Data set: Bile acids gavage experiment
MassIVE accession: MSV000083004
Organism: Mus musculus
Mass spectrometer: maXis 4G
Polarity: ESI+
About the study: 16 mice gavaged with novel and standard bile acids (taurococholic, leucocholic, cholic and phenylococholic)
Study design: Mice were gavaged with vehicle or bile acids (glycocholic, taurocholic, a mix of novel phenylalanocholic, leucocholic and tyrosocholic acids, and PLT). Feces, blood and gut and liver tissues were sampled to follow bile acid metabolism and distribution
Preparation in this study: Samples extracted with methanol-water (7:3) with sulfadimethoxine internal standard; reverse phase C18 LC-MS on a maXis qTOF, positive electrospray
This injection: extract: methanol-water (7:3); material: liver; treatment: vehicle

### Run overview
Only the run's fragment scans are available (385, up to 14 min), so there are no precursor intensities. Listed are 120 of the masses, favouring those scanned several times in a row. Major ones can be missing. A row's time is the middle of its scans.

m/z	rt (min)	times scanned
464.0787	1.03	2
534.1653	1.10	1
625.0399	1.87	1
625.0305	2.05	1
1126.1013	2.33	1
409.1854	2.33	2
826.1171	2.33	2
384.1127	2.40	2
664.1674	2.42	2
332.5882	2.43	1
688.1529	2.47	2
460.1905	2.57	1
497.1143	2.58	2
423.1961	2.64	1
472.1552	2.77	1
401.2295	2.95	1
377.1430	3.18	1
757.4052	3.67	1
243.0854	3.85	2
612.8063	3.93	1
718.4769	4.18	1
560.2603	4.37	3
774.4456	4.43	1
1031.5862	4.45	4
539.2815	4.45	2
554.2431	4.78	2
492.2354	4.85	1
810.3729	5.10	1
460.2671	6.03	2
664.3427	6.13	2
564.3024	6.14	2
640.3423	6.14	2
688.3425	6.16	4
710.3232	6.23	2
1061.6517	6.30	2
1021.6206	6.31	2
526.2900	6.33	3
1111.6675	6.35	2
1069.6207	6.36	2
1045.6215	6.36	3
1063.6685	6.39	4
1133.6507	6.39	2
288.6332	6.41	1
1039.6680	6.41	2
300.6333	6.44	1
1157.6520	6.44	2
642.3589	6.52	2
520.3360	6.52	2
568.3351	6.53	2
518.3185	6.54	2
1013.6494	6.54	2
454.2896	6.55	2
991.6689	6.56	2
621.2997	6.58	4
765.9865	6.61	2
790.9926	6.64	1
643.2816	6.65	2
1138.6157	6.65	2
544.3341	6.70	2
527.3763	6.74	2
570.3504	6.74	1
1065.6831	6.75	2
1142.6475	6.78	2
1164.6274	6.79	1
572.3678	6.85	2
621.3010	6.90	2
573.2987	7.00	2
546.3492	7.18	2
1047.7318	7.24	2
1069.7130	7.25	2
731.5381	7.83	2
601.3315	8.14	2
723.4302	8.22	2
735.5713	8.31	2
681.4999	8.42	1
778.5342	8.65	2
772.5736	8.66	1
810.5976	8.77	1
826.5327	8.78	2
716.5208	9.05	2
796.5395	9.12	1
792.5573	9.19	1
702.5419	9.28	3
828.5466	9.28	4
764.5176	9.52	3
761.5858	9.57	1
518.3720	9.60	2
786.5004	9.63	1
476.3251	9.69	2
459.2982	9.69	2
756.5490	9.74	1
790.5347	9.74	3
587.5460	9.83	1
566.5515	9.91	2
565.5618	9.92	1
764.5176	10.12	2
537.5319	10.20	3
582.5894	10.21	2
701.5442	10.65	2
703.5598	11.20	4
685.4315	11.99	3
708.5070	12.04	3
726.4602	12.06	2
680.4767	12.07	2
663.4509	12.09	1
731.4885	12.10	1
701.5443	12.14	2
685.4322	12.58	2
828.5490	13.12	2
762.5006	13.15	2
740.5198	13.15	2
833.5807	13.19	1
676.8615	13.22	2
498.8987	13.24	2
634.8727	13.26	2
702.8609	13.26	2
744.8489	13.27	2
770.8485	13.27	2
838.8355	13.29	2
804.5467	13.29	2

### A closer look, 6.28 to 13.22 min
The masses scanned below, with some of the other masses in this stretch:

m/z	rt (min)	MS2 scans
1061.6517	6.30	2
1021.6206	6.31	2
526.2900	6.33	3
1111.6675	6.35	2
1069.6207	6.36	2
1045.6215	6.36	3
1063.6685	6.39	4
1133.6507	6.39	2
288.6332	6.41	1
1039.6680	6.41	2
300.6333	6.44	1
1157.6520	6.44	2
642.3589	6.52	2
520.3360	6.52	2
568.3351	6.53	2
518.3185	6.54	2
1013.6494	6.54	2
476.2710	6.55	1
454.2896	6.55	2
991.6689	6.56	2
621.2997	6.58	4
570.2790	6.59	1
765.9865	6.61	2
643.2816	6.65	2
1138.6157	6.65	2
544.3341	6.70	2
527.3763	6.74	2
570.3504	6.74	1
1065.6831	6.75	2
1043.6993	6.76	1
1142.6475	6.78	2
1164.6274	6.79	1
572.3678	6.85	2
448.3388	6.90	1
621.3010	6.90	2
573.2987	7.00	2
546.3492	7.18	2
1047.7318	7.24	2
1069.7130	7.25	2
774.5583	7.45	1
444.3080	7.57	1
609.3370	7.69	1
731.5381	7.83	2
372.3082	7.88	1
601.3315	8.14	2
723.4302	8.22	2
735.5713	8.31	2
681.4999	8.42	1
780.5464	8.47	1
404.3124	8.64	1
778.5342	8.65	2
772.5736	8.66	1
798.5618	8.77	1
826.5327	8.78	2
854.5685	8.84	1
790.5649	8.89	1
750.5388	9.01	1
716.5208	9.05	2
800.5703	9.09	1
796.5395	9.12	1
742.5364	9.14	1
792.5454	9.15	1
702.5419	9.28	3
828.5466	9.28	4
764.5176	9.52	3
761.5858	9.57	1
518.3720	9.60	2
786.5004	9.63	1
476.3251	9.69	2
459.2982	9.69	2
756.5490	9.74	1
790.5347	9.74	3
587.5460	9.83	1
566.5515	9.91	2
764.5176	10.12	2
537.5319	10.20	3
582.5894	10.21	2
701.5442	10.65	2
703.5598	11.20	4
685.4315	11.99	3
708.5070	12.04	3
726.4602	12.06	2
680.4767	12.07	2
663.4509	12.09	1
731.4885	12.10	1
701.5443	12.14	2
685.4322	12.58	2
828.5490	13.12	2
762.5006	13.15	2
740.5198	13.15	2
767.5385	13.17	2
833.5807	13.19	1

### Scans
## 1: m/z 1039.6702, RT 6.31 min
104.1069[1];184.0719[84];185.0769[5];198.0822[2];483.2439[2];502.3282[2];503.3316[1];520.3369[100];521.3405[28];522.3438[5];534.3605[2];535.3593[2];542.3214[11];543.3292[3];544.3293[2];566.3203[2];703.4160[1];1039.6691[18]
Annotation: Ion formula probably C52H101N2O14P2+. Some main peaks are unassigned, so the spectrum may be mixed.

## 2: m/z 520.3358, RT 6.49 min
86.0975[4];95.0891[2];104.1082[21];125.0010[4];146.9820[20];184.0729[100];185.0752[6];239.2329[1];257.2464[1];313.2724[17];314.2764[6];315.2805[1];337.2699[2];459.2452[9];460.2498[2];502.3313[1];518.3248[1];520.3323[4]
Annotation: C26H51NO7P+; most likely C26H50NO7P as [M+H]+. No structure assigned. Estimated probability 0.79. Likely class: Glycerophospholipids. A better scan would help confirm this.
Peak assignments:
m/z 313.2724 C19H37O3+
m/z 86.0975 C5H12N+

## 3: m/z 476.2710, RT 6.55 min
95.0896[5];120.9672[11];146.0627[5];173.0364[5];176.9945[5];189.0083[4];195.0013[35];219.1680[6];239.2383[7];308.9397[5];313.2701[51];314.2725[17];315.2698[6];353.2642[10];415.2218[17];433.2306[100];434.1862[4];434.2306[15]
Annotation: Tentatively the lipid LPE 16:0 (C21H44NO7P, [M+Na]+). Estimated probability 0.59.
Peak assignments:
m/z 433.2306 C19H39NaO7P+ (C2H5N lost)
m/z 415.2218 C19H37NaO6P+ (C2H7NO lost)
m/z 353.2642 C19H38NaO4+
m/z 239.2383 C16H31O+
m/z 195.0013 C3H9NaO6P+

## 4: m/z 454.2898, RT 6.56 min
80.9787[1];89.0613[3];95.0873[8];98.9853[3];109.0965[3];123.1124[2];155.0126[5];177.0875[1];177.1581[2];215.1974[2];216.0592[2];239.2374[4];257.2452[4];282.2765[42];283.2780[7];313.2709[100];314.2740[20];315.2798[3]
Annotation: Elutes with scan 3, and the two masses fit one molecule, C21H44NO7P, as [M+Na]+ there and [M+H]+ here. Lipid: LPE 16:0 (C21H44NO7P, [M+H]+).
Peak assignments:
m/z 239.2374 C16H31O+

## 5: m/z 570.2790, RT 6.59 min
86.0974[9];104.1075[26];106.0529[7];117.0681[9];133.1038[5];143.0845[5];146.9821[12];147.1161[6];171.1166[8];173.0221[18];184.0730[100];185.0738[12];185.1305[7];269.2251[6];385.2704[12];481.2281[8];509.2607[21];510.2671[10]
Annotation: C28H45NO9P+; most likely C28H44NO9P as [M+H]+. No structure assigned. Estimated probability 0.88. Likely class: Glycerophospholipids. A better scan would help confirm this.
Peak assignments:
m/z 269.2251 C20H29+
m/z 171.1166 C13H15+
m/z 147.1161 C11H15+
m/z 143.0845 C11H11+
m/z 104.1075 C5H14NO+
m/z 86.0974 C5H12N+

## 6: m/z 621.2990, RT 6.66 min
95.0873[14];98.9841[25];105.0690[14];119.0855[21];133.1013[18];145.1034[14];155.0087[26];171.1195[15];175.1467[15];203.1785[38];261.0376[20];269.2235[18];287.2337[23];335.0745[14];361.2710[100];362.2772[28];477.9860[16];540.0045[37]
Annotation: Tentatively the lipid LPI 20:4 (C29H49O12P, [M+H]+). Estimated probability 0.64.
Peak assignments:
m/z 361.2710 C23H37O3+
m/z 203.1785 C15H23+
m/z 133.1013 C10H13+
m/z 119.0855 C9H11+
m/z 105.0690 C8H9+
m/z 98.9841 H4O4P+

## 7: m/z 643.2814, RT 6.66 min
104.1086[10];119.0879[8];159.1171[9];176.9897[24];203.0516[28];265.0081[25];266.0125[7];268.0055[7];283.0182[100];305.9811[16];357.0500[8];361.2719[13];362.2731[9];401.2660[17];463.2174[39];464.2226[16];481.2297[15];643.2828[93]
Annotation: Appears at about the same time as scan 6, and the two masses fit one molecule, C29H49O12P, as [M+H]+ there and [M+Na]+ here. So this ion is probably C29H49NaO12P+.
Peak assignments:
m/z 643.2828 C29H49NaO12P+ (precursor)
m/z 283.0182 C6H13NaO9P+
m/z 265.0081 C6H11NaO8P+
m/z 203.0516 C6H12NaO6+
m/z 159.1171 C12H15+

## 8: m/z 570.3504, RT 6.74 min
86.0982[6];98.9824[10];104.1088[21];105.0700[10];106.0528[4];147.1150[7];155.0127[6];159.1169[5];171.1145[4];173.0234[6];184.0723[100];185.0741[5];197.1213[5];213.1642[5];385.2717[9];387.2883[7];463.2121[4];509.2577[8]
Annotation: Tentatively the lipid LPC 22:5 (C30H52NO7P, [M+H]+). Estimated probability 0.53.
Peak assignments:
m/z 387.2883 C25H39O3+
m/z 213.1642 C16H21+
m/z 159.1169 C12H15+
m/z 105.0700 C8H9+

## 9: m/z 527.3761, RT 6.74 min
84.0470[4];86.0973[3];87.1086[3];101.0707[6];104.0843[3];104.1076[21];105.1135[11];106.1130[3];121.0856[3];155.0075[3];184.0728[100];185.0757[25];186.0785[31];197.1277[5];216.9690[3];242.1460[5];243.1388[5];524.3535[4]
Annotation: Low-mass fragments fit 105.1135 C3H13N4+, 104.1076 C5H14NO+, 101.0707 C4H9N2O+.

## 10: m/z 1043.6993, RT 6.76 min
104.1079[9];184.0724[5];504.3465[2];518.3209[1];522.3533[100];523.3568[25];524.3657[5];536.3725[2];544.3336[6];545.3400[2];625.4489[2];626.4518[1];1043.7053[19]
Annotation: Composition C52H105N2O14P2+; not identified further. Some main peaks are unassigned, so the spectrum may be mixed.

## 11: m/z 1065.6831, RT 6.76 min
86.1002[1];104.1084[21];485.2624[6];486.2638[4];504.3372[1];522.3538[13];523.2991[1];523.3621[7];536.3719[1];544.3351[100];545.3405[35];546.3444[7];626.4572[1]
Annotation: Composition C52H104N2NaO14P2+; not identified further. Some main peaks are unassigned, so the spectrum may be mixed.

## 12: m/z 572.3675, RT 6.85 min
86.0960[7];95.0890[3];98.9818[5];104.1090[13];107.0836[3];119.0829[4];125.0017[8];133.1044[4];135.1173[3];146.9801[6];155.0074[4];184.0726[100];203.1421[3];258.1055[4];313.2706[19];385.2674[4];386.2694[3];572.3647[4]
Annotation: Tentatively the lipid LPC 22:4 (C30H54NO7P, [M+H]+). Estimated probability 0.68.
Peak assignments:
m/z 572.3647 C30H55NO7P+ (precursor)
m/z 86.0960 C5H12N+

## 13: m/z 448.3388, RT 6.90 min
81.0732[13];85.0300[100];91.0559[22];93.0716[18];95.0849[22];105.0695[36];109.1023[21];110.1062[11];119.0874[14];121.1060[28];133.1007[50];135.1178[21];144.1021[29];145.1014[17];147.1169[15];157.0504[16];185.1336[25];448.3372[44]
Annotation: Composition C27H46NO4+; not identified further. Estimated probability 0.99.
Peak assignments:
m/z 448.3372 C27H46NO4+ (precursor)
m/z 185.1336 C14H17+
m/z 157.0504 C7H9O4+
m/z 147.1169 C11H15+
m/z 145.1014 C11H13+
m/z 144.1021 C7H14NO2+
m/z 135.1178 C10H15+
m/z 133.1007 C10H13+
m/z 105.0695 C8H9+
m/z 95.0849 C7H11+

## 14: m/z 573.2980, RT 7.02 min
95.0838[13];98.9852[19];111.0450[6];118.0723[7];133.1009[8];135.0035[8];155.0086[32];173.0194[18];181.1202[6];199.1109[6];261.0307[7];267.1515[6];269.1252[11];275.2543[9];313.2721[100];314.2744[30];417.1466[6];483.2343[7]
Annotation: Likely the lipid LPI 16:0 (C25H49O12P, [M+H]+). Estimated probability 0.84.
Peak assignments:
m/z 483.2343 C21H40O10P+ (C4H10O2 lost)
m/z 313.2721 C19H37O3+
m/z 261.0307 C13H10O4P+
m/z 199.1109 C14H15O+
m/z 133.1009 C10H13+
m/z 111.0450 C6H7O2+
m/z 98.9852 H4O4P+

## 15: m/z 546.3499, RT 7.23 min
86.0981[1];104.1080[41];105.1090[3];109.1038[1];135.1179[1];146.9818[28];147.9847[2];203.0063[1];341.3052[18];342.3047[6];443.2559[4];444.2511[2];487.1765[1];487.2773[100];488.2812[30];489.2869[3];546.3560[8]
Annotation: LPC 18:0, C26H54NO7P, [M+Na]+ (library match). Class: lysophosphatidylcholine.
Peak assignments:
m/z 546.3560 C26H54NNaO7P+ (precursor)
m/z 487.2773 C23H45NaO7P+ (C3H9N lost)
m/z 341.3052 C21H41O3+
m/z 146.9818 C2H5NaO4P+
m/z 104.1080 C5H14NO+

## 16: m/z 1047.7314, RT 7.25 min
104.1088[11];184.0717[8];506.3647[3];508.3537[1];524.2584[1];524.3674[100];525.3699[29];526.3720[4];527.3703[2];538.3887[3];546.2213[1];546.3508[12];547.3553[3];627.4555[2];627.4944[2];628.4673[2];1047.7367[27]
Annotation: Appears at about the same time as scan 15, and together they fit one molecule, C26H54NO7P, as [M+Na]+ there and [2M+H]+ here. That would make the ion C52H109N2O14P2+.

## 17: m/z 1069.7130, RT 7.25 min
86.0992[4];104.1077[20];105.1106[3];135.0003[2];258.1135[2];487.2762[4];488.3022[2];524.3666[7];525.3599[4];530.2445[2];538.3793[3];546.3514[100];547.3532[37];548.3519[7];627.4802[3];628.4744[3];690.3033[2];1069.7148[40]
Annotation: Appears at about the same time as scan 15, and together they fit one molecule, C26H54NO7P, as [M+Na]+ there and [2M+Na]+ here. The ion is then C52H108N2NaO14P2+.

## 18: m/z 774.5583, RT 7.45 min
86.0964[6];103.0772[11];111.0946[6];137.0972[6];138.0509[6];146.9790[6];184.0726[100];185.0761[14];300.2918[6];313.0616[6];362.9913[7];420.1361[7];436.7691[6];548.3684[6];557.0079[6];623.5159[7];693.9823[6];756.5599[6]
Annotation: C42H81NO9P+; most likely C42H80NO9P as [M+H]+. No structure assigned. Estimated probability 0.76. Likely class: Glycerophospholipids.
Peak assignments:
m/z 623.5159 C38H72O4P+
m/z 548.3684 C28H55NO7P+
m/z 86.0964 C5H12N+

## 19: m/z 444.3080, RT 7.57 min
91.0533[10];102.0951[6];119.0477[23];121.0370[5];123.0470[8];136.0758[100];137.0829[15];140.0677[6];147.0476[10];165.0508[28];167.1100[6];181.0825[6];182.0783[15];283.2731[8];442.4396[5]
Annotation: Likely the lipid FA 18:2 amide of tyrosine (C27H41NO4, [M+H]+). A better scan would help confirm this. Estimated probability 0.71.
Peak assignments:
m/z 137.0829 C8H11NO+•
m/z 136.0758 C8H10NO+
m/z 91.0533 C7H7+

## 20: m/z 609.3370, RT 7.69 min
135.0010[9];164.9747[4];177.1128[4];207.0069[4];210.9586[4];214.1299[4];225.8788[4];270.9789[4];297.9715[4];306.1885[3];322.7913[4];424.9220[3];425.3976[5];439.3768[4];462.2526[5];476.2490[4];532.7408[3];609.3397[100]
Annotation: Composition C34H50NaO8+; not identified further. Another ion of the same compound would help confirm this.

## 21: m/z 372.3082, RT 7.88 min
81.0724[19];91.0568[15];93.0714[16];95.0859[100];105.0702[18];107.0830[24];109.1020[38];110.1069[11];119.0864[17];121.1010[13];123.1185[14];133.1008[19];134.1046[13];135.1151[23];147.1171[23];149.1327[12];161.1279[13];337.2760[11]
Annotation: Likely the lipid MG 18:2 (C21H38O4, [M+NH4]+). Estimated probability 0.88.
Peak assignments:
m/z 149.1327 C11H17+
m/z 147.1171 C11H15+
m/z 133.1008 C10H13+
m/z 121.1010 C9H13+
m/z 119.0864 C9H11+
m/z 109.1020 C8H13+
m/z 105.0702 C8H9+
m/z 95.0859 C7H11+

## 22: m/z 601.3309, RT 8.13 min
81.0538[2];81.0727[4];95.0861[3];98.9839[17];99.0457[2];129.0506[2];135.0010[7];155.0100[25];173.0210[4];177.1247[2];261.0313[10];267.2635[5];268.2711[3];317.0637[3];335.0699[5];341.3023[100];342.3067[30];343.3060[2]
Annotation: Likely the lipid LPI 18:0 (C27H53O12P, [M+H]+). Estimated probability 0.76.
Peak assignments:
m/z 341.3023 C21H41O3+
m/z 261.0313 C13H10O4P+
m/z 155.0100 C3H8O5P+
m/z 98.9839 H4O4P+

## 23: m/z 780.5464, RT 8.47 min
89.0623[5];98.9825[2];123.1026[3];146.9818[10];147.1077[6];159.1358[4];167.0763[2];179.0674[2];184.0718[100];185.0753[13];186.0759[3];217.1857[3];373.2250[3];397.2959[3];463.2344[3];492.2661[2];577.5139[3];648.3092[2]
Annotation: Ion formula probably C44H79NO8P+. Estimated probability 0.87. Likely class: Glycerophospholipids. A better scan would help confirm this.

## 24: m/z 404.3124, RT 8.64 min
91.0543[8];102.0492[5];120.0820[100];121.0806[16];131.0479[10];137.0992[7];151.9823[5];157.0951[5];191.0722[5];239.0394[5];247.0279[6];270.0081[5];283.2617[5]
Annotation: Composition C25H42NO3+; not identified further. A better scan would help confirm this.

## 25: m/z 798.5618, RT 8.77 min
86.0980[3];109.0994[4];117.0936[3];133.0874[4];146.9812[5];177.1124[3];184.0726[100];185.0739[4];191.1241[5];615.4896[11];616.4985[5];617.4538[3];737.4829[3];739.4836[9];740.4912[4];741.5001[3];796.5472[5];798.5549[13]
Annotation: Ion formula probably C44H81NO9P+. A better scan would help confirm this. Estimated probability 0.71.
Peak assignments:
m/z 798.5549 C44H81NO9P+ (precursor)
m/z 615.4896 C39H68O3P+

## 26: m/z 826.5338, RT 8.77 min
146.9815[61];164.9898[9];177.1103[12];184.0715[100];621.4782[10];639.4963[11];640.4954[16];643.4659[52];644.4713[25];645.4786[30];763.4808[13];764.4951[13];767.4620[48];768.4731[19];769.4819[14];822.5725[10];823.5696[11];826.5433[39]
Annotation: Ion formula probably C48H77NO8P+.

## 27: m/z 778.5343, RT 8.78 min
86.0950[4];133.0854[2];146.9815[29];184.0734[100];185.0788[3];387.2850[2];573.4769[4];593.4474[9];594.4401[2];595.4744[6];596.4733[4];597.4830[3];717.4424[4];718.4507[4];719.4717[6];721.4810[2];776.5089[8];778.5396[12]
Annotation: C44H77NO8P+; most likely C44H76NO8P as [M+H]+. No structure assigned. Estimated probability 0.84. Likely class: Glycerophospholipids.

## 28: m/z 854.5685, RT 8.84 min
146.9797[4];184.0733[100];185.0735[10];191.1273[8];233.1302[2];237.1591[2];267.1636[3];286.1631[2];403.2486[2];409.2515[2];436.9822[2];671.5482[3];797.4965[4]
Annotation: Ion formula probably C48H82NNaO8P+. Estimated probability 0.83. Likely class: Glycerophospholipids. A better scan would help confirm this.
Peak assignments:
m/z 191.1273 C9H19O4+

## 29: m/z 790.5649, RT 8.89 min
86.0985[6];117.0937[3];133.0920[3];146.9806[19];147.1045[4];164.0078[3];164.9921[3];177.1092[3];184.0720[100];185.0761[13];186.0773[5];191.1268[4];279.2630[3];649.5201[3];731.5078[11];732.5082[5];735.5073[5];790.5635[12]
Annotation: Ion formula probably C44H82NNaO7P+. Estimated probability 0.74. Likely class: Glycerophospholipids.
Peak assignments:
m/z 790.5635 C44H82NNaO7P+ (precursor)
m/z 146.9806 C2H5NaO4P+

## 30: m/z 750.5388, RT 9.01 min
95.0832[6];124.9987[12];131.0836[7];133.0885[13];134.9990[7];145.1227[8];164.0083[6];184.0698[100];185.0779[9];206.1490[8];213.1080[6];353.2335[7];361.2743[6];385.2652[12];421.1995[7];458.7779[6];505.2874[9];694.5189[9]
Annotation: Ion formula probably C43H77NO7P+.

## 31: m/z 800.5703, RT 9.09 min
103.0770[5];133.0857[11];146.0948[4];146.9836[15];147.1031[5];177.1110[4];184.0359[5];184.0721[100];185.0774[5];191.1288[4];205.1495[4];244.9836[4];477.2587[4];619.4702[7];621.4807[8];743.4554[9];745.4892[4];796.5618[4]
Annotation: Tentatively the lipid PC 36:3;O (C44H82NO9P, [M+H]+). A better scan would help confirm this. Estimated probability 0.68.
Peak assignments:
m/z 244.9836 C8H6O7P+
m/z 184.0359 C4H11NO5P+
m/z 146.9836 C4H4O4P+

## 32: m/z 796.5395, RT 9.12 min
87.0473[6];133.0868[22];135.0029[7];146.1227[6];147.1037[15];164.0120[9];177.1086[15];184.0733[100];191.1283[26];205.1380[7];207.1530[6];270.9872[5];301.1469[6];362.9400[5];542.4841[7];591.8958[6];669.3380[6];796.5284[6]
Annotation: Tentatively the lipid PC 36:5;O (C44H78NO9P, [M+H]+). Estimated probability 0.56.
Peak assignments:
m/z 191.1283 C9H19O4+
m/z 147.1037 C10H13N+•

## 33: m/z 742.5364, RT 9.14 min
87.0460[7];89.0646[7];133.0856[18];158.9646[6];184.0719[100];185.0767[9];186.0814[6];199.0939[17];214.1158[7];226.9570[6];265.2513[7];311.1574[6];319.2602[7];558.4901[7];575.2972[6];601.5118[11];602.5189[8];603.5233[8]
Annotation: Ion formula probably C41H77NO8P+. Estimated probability 0.80. Likely class: Glycerophospholipids.
Peak assignments:
m/z 558.4901 C36H64NO3+
m/z 265.2513 C18H33O+

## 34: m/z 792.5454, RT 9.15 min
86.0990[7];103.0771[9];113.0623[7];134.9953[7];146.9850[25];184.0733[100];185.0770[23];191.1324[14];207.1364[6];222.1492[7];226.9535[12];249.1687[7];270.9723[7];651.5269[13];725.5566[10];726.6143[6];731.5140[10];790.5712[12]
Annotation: Ion formula probably C45H79NO8P+. Estimated probability 0.76. Likely class: Glycerophospholipids.
Peak assignments:
m/z 249.1687 C12H25O5+
m/z 222.1492 C13H20NO2+
m/z 207.1364 C13H19O2+
m/z 146.9850 C4H4O4P+

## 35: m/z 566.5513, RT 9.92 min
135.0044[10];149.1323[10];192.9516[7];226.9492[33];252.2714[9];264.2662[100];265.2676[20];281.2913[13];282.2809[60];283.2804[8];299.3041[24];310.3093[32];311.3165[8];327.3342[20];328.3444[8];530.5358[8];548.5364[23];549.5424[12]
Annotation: Low-mass fragments fit 149.1323 C11H17+.

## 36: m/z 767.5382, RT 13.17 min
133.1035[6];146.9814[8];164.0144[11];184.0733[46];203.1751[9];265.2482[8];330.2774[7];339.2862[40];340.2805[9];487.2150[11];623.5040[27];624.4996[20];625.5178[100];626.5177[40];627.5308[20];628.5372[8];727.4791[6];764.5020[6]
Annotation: Ion formula probably C43H77NO8P+. Estimated probability 0.88. Likely class: Glycerophospholipids. What was isolated is the M+1 isotope of that ion.

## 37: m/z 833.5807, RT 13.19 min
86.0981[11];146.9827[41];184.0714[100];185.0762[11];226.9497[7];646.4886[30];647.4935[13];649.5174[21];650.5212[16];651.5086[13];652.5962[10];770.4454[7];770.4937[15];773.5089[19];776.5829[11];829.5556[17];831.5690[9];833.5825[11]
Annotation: Ion formula probably C48H83NO8P+. What was isolated is the M+1 isotope of that ion.

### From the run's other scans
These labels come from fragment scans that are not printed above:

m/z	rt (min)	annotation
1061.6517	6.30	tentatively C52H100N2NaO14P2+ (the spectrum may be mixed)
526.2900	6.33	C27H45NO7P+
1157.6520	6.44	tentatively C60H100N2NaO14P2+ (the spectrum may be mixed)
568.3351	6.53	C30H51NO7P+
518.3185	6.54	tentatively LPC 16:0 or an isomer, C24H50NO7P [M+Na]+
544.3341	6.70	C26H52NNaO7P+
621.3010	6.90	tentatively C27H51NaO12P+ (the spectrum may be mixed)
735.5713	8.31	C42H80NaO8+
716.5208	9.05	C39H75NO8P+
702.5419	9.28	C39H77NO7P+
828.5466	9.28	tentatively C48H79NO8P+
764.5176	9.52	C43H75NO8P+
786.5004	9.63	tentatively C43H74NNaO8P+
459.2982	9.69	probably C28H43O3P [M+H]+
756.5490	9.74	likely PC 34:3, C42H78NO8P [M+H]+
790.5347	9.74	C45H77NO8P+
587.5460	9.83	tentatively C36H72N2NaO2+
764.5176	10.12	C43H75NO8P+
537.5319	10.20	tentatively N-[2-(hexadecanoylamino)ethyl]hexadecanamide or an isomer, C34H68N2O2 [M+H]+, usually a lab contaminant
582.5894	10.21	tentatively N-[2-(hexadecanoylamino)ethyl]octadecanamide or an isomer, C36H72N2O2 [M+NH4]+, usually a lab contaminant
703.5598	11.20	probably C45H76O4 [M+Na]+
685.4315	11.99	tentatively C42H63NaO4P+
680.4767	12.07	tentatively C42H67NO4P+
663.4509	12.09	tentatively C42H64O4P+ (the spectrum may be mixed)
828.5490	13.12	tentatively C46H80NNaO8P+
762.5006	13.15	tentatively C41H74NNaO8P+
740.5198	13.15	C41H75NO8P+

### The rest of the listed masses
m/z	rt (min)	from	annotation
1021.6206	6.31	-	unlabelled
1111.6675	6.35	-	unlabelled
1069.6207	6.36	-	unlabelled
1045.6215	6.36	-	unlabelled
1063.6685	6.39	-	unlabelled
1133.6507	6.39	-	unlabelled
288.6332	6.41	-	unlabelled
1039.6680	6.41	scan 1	tentatively C52H101N2O14P2+ (the spectrum may be mixed)
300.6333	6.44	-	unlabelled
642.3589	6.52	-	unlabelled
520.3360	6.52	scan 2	probably C26H50NO7P [M+H]+
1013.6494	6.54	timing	probably [2M+Na]+ of the molecule that gives 518.3185 (tentatively LPC 16:0 or an isomer)
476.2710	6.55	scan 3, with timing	probably [M+Na]+ of the molecule that gives 454.2896 (LPE 16:0)
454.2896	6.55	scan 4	LPE 16:0, C21H44NO7P [M+H]+
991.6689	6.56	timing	probably [2M+H]+ of the molecule that gives 518.3185 (tentatively LPC 16:0 or an isomer)
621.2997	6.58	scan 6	tentatively LPI 20:4, C29H49O12P [M+H]+
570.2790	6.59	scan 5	probably C28H44NO9P [M+H]+
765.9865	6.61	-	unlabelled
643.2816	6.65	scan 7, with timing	probably [M+Na]+ of the molecule that gives 621.2997 (tentatively LPI 20:4)
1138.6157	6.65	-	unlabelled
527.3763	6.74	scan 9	unlabelled
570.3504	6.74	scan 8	tentatively LPC 22:5, C30H52NO7P [M+H]+
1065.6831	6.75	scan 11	probably C52H104N2NaO14P2+ (the spectrum may be mixed)
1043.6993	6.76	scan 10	probably C52H105N2O14P2+ (the spectrum may be mixed)
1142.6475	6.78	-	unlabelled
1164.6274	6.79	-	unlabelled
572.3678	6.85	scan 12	tentatively LPC 22:4, C30H54NO7P [M+H]+
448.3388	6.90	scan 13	C27H46NO4+
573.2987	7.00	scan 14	likely LPI 16:0, C25H49O12P [M+H]+
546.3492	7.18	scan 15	putatively LPC 18:0, C26H54NO7P [M+Na]+
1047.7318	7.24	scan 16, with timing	probably [2M+H]+ of the molecule that gives 546.3492 (putatively LPC 18:0)
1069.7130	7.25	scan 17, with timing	probably [2M+Na]+ of the molecule that gives 546.3492 (putatively LPC 18:0)
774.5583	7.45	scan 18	probably C42H80NO9P [M+H]+
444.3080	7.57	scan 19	likely FA 18:2 amide of tyrosine, C27H41NO4 [M+H]+
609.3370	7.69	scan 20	probably C34H50NaO8+
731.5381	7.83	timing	probably [2M+Na]+ of the molecule that gives 372.3082 (likely MG 18:2)
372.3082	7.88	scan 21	likely MG 18:2, C21H38O4 [M+NH4]+
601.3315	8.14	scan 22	likely LPI 18:0, C27H53O12P [M+H]+
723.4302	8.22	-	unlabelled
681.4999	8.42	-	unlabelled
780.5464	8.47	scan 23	tentatively C44H79NO8P+
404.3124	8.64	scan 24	probably C25H42NO3+
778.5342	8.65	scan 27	probably C44H76NO8P [M+H]+
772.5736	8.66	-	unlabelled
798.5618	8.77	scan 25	tentatively C44H81NO9P+
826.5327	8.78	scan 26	tentatively C48H77NO8P+
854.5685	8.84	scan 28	tentatively C48H82NNaO8P+
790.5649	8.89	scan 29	tentatively C44H82NNaO7P+
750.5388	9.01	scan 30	tentatively C43H77NO7P+
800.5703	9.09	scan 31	tentatively PC 36:3;O, C44H82NO9P [M+H]+
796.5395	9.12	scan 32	tentatively PC 36:5;O, C44H78NO9P [M+H]+
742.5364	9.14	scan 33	tentatively C41H77NO8P+
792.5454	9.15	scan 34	tentatively C45H79NO8P+
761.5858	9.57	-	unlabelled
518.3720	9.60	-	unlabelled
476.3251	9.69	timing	probably [M+NH4]+ of the molecule that gives 459.2982 (C28H43O3P)
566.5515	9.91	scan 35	unlabelled
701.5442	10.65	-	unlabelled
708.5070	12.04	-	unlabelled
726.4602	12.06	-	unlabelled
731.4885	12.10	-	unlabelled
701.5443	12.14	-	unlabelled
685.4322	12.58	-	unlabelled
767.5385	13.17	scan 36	perhaps an isotope peak of C43H77NO8P+
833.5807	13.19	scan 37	perhaps an isotope peak of C48H83NO8P+

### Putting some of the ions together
- At 6.54 min, 3 masses probably come from one molecule, tentatively LPC 16:0 or an isomer (C24H50NO7P): 518.3185 [M+Na]+, 991.6689 [2M+H]+ and 1013.6494 [2M+Na]+.
- At 6.55 min, 2 masses probably come from one molecule, LPE 16:0 (C21H44NO7P): 454.2896 [M+H]+ and 476.2710 [M+Na]+.
- At 6.58 min, 2 masses probably come from one molecule, tentatively LPI 20:4 (C29H49O12P): 621.2997 [M+H]+ and 643.2816 [M+Na]+.
- At 7.18 min, 3 masses probably come from one molecule, putatively LPC 18:0 (C26H54NO7P): 546.3492 [M+Na]+, 1047.7318 [2M+H]+ and 1069.7130 [2M+Na]+.
- At 7.88 min, 2 masses probably come from one molecule, likely MG 18:2 (C21H38O4): 372.3082 [M+NH4]+ and 731.5381 [2M+Na]+.
- At 9.69 min, 2 masses probably come from one molecule, C28H43O3P: 459.2982 [M+H]+ and 476.3251 [M+NH4]+.